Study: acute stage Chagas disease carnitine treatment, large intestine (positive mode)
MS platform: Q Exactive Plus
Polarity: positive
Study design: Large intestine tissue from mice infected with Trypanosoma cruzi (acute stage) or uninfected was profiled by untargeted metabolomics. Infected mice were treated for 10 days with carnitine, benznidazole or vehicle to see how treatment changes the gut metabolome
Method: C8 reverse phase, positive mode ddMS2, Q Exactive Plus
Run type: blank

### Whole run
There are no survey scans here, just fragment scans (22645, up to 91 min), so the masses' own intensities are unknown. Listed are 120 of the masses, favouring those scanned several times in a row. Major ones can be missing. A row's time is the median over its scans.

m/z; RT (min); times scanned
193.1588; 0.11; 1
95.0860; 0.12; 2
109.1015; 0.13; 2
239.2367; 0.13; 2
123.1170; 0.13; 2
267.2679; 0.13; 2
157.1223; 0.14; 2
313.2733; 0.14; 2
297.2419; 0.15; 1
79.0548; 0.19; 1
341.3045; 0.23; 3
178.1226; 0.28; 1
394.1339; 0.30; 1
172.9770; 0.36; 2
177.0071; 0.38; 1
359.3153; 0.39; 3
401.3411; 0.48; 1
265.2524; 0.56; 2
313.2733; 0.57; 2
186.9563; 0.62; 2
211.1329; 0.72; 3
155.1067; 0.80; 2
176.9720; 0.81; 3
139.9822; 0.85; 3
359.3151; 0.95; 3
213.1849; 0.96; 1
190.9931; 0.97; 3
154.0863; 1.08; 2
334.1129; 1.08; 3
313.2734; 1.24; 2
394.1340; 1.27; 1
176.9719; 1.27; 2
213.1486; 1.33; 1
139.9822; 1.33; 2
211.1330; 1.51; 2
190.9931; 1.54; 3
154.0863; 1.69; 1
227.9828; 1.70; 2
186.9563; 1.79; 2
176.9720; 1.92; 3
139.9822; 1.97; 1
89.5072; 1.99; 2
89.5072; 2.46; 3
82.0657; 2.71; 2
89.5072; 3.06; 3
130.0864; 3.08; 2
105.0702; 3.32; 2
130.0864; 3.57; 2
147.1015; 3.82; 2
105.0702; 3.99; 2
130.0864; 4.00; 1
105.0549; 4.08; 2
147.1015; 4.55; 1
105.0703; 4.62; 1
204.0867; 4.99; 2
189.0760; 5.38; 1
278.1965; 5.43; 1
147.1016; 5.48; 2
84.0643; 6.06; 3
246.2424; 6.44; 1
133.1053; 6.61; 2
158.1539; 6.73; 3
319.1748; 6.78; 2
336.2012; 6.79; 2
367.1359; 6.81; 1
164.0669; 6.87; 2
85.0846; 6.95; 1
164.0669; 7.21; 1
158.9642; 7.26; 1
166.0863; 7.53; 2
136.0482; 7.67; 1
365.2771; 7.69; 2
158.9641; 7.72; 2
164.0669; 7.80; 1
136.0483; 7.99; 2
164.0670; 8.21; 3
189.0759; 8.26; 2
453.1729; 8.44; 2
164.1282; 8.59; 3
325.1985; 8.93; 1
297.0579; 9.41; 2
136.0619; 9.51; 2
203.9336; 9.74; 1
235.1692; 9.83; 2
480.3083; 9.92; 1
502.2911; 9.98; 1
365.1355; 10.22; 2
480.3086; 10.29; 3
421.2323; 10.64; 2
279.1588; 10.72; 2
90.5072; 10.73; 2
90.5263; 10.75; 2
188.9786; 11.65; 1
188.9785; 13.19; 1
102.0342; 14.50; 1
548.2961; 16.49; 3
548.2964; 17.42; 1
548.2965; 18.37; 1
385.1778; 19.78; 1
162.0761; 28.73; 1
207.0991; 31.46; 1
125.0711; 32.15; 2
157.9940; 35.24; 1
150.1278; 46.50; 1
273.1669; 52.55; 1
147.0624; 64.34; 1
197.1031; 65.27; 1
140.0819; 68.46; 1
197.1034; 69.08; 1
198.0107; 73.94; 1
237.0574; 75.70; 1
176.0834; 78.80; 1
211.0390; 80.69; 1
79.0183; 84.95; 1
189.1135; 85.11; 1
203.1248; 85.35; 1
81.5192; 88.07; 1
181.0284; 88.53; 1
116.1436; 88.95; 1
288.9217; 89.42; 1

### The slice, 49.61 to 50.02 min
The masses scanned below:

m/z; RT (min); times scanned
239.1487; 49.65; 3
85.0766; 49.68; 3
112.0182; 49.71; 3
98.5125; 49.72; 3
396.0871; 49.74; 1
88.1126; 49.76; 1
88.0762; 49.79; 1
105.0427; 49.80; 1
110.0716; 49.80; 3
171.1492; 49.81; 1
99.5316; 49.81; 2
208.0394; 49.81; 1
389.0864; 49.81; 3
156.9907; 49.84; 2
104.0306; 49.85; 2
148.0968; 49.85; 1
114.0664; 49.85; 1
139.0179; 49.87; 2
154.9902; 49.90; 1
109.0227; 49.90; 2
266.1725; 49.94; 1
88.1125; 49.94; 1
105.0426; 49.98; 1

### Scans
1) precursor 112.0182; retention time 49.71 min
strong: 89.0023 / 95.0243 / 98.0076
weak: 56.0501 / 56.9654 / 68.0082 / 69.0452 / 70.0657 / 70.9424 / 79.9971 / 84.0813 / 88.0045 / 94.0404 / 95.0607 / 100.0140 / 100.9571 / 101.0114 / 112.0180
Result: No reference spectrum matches. No confident formula.

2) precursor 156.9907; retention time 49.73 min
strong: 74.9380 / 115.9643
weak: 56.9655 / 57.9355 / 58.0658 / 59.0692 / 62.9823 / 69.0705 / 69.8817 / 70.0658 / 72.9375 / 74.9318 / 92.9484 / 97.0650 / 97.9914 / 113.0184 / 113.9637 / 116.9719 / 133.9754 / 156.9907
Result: Reads as inorganic or metal-containing ion. Confidence 0.80.

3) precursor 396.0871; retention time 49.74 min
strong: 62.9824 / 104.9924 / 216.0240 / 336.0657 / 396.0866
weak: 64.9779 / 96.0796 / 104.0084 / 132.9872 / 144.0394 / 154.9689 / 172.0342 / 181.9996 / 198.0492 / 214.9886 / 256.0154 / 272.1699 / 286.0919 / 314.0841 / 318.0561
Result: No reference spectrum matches. No confident formula. Precursor loses C2H4O2 to 336.0657, C6H12O6 to 216.0240.

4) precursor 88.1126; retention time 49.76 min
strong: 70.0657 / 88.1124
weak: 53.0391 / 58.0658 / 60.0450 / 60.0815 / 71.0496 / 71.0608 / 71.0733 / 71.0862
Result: Ion C5H14N+, likely [M+H]+ of C5H13N; structure open.

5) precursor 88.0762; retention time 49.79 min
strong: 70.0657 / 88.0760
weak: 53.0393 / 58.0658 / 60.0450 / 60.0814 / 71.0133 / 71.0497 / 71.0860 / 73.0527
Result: Ion C4H10NO+, likely [M+H]+ of C4H9NO; structure open. Confidence 0.82.
Possible structures for C4H9NO [M+H]+ (probability): 2-methylazetidin-2-ol, CC1(O)CCN1: 0.07; 3-aminobut-3-en-2-ol, C=C(N)C(C)O: 0.05; 1-imino-2-methylpropan-2-ol, CC(C)(O)C=N: 0.03; other: 0.85
Peak formulas, by exact mass: m/z 53.0393 C4H5+ loss of H2O + NH3; m/z 58.0658 C3H8N+ loss of CH2O; m/z 60.0450 C2H6NO+ loss of C2H4; m/z 60.0814 C3H10N+ loss of CO; m/z 70.0657 C4H8N+ loss of H2O; m/z 71.0497 C4H7O+ loss of NH3; m/z 88.0760 precursor

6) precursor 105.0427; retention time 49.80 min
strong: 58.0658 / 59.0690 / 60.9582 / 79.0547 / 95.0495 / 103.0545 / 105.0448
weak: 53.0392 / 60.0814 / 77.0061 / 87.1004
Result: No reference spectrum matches. No confident formula.

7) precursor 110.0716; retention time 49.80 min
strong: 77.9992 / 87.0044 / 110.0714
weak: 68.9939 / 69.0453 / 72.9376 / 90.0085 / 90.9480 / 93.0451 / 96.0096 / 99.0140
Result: Ion C5H8N3+, likely [M+H]+ of C5H7N3; structure open. Much of the strong signal is not assigned to this ion.

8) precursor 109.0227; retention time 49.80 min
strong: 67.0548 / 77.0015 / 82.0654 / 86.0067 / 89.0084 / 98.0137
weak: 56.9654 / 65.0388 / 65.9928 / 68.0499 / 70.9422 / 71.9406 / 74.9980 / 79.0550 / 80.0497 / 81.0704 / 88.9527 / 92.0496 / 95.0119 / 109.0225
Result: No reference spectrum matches. No confident formula.

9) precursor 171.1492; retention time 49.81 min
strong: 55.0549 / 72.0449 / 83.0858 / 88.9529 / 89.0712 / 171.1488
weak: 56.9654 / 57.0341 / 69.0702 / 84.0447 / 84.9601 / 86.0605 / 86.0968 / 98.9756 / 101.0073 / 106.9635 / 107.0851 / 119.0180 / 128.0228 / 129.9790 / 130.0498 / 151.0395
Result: [M+H]+ of C9H18N2O; best candidate, uncertain: 3-Cyclohexyl-1,1-dimethylurea, CN(C)C(=O)NC1CCCCC1. Confidence 0.56.
Possible structures for C9H18N2O [M+H]+ (probability): 3-Cyclohexyl-1,1-dimethylurea, CN(C)C(=O)NC1CCCCC1: 0.56; other: 0.44
Peak formulas, by exact mass: m/z 55.0549 C4H7+; m/z 69.0702 C5H9+; m/z 72.0449 C3H6NO+ loss of C6H13N; m/z 83.0858 C6H11+ loss of C3H8N2O; m/z 84.0447 C4H6NO+ loss of C5H13N; m/z 89.0712 C3H9N2O+ loss of C6H10; m/z 171.1488 precursor

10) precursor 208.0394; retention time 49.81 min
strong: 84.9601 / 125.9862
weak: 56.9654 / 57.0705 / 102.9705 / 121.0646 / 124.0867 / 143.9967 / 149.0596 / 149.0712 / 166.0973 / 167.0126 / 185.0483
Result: Reads as inorganic or metal-containing ion. Confidence 0.80.

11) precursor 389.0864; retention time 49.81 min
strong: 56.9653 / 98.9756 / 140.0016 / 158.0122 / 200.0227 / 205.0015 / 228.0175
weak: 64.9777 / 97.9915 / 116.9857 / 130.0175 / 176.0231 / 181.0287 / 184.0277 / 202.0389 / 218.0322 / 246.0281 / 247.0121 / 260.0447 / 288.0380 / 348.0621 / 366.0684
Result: Reads as calcium adduct ion (CaC13H21N2O9+). Confidence 0.54.

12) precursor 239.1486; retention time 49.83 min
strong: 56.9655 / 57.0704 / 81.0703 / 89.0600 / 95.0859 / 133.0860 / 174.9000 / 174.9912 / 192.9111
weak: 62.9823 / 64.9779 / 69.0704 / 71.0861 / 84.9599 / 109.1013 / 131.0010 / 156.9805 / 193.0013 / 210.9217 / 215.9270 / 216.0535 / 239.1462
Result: [M+H]+ of C10H22O6; best candidate, uncertain: pentaethylene glycol, OCCOCCOCCOCCOCCO. Confidence 0.63.
Possible structures for C10H22O6 [M+H]+ (probability): pentaethylene glycol, OCCOCCOCCOCCOCCO: 0.63; other: 0.37
Peak formulas, by exact mass: m/z 57.0704 C4H9+; m/z 69.0704 C5H9+; m/z 71.0861 C5H11+; m/z 81.0703 C6H9+; m/z 89.0600 C4H9O2+; m/z 95.0859 C7H11+; m/z 109.1013 C8H13+; m/z 133.0860 C6H13O3+; m/z 239.1462 precursor

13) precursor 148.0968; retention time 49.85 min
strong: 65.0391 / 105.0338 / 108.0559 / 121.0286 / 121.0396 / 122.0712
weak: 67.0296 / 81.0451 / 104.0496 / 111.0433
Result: Composition C6H14NO3+; not identified further. A better scan would help confirm this. Much of the strong signal is not assigned to this ion.

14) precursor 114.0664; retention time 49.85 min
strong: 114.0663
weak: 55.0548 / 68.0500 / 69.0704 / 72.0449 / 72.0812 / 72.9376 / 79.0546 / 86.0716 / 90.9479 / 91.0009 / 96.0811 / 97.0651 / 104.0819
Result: Composition C4H8N3O+; not identified further.

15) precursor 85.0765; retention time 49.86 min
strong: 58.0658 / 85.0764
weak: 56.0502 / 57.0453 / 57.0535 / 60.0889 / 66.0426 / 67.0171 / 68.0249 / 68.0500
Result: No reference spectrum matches. No confident formula. Precursor loses NH3 to 68.0500, HCN to 58.0658, C2H4 to 57.0453.

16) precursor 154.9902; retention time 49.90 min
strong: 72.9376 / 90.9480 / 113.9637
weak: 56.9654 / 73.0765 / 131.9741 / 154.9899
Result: Reads as inorganic or metal-containing ion. Confidence 0.80.

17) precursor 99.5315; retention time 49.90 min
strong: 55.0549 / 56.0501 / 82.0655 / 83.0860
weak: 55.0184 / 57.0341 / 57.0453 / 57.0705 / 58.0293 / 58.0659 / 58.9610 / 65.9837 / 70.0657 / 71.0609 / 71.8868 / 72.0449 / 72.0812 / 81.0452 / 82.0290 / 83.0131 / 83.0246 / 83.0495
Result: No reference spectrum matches. No confident formula.

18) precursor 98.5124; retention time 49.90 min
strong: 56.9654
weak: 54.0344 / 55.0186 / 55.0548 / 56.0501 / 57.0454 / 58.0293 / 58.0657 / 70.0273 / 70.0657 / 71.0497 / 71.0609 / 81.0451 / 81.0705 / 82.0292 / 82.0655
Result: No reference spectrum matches. No confident formula.

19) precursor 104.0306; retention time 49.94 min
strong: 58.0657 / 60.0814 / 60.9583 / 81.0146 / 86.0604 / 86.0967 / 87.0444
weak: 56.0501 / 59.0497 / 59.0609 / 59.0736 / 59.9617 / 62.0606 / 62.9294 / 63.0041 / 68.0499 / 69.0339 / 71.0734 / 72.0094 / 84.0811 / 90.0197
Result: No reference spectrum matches. No confident formula.

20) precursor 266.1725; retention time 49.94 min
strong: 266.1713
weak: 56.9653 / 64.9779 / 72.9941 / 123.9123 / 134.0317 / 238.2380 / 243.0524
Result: Composition C13H25NNaO3+; not identified further. Another ion of the same compound would help confirm this.

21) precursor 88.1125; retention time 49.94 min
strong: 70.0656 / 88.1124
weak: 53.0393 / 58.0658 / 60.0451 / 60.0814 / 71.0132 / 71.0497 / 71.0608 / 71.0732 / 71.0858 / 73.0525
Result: Ion C5H14N+, likely [M+H]+ of C5H13N; structure open.

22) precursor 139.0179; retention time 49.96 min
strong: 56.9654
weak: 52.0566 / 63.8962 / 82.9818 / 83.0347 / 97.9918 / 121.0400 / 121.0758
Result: Reads as calcium adduct ion (CaC4H7N2O+). Confidence 0.92.

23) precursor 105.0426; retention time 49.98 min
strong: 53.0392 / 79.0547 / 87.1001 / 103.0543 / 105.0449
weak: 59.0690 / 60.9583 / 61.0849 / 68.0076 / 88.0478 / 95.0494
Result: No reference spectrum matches. No confident formula.

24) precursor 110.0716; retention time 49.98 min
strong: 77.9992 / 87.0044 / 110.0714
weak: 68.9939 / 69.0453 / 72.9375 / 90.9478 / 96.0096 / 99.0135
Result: Tentative composition C5H8N3+. A better scan would help confirm this. Much of the strong signal is not assigned to this ion.

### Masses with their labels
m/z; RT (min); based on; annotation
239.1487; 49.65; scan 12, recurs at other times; tentatively pentaethylene glycol, C10H22O6 [M+H]+, usually a lab contaminant (perhaps background, or a peak's tail)
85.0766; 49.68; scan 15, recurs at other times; unknown (perhaps background, or a peak's tail)
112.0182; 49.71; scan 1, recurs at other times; unknown (perhaps background, or a peak's tail)
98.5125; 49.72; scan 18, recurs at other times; unknown (perhaps background, or a peak's tail)
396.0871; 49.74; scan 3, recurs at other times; unknown (perhaps background, or a peak's tail)
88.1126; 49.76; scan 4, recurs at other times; probably C5H13N [M+H]+ (perhaps background, or a peak's tail)
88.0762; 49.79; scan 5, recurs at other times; probably C4H9NO [M+H]+ (perhaps background, or a peak's tail)
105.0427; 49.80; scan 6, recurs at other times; unknown (perhaps background, or a peak's tail)
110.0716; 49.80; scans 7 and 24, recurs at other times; probably C5H7N3 [M+H]+ (the spectrum may be mixed) (perhaps background, or a peak's tail)
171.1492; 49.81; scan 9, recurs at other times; tentatively 3-Cyclohexyl-1,1-dimethylurea, C9H18N2O [M+H]+ (perhaps background, or a peak's tail)
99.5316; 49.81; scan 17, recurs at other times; unknown (perhaps background, or a peak's tail)
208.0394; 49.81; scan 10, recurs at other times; probably an inorganic or metal-containing ion (perhaps background, or a peak's tail)
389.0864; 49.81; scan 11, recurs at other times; probably a calcium adduct ion (perhaps background, or a peak's tail)
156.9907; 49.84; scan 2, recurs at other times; probably an inorganic or metal-containing ion (perhaps background, or a peak's tail)
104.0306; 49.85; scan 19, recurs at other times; unknown (perhaps background, or a peak's tail)
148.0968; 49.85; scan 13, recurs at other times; probably C6H14NO3+ (the spectrum may be mixed) (perhaps background, or a peak's tail)
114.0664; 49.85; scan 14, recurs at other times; probably C4H8N3O+ (perhaps background, or a peak's tail)
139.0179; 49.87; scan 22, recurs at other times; probably a calcium adduct ion (perhaps background, or a peak's tail)
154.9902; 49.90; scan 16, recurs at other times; probably an inorganic or metal-containing ion (perhaps background, or a peak's tail)
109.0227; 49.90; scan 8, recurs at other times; unknown (perhaps background, or a peak's tail)
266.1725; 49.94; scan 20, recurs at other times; probably C13H25NNaO3+ (perhaps background, or a peak's tail)
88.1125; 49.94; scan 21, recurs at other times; probably C5H13N [M+H]+ (perhaps background, or a peak's tail)
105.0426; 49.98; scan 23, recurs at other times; unknown (perhaps background, or a peak's tail)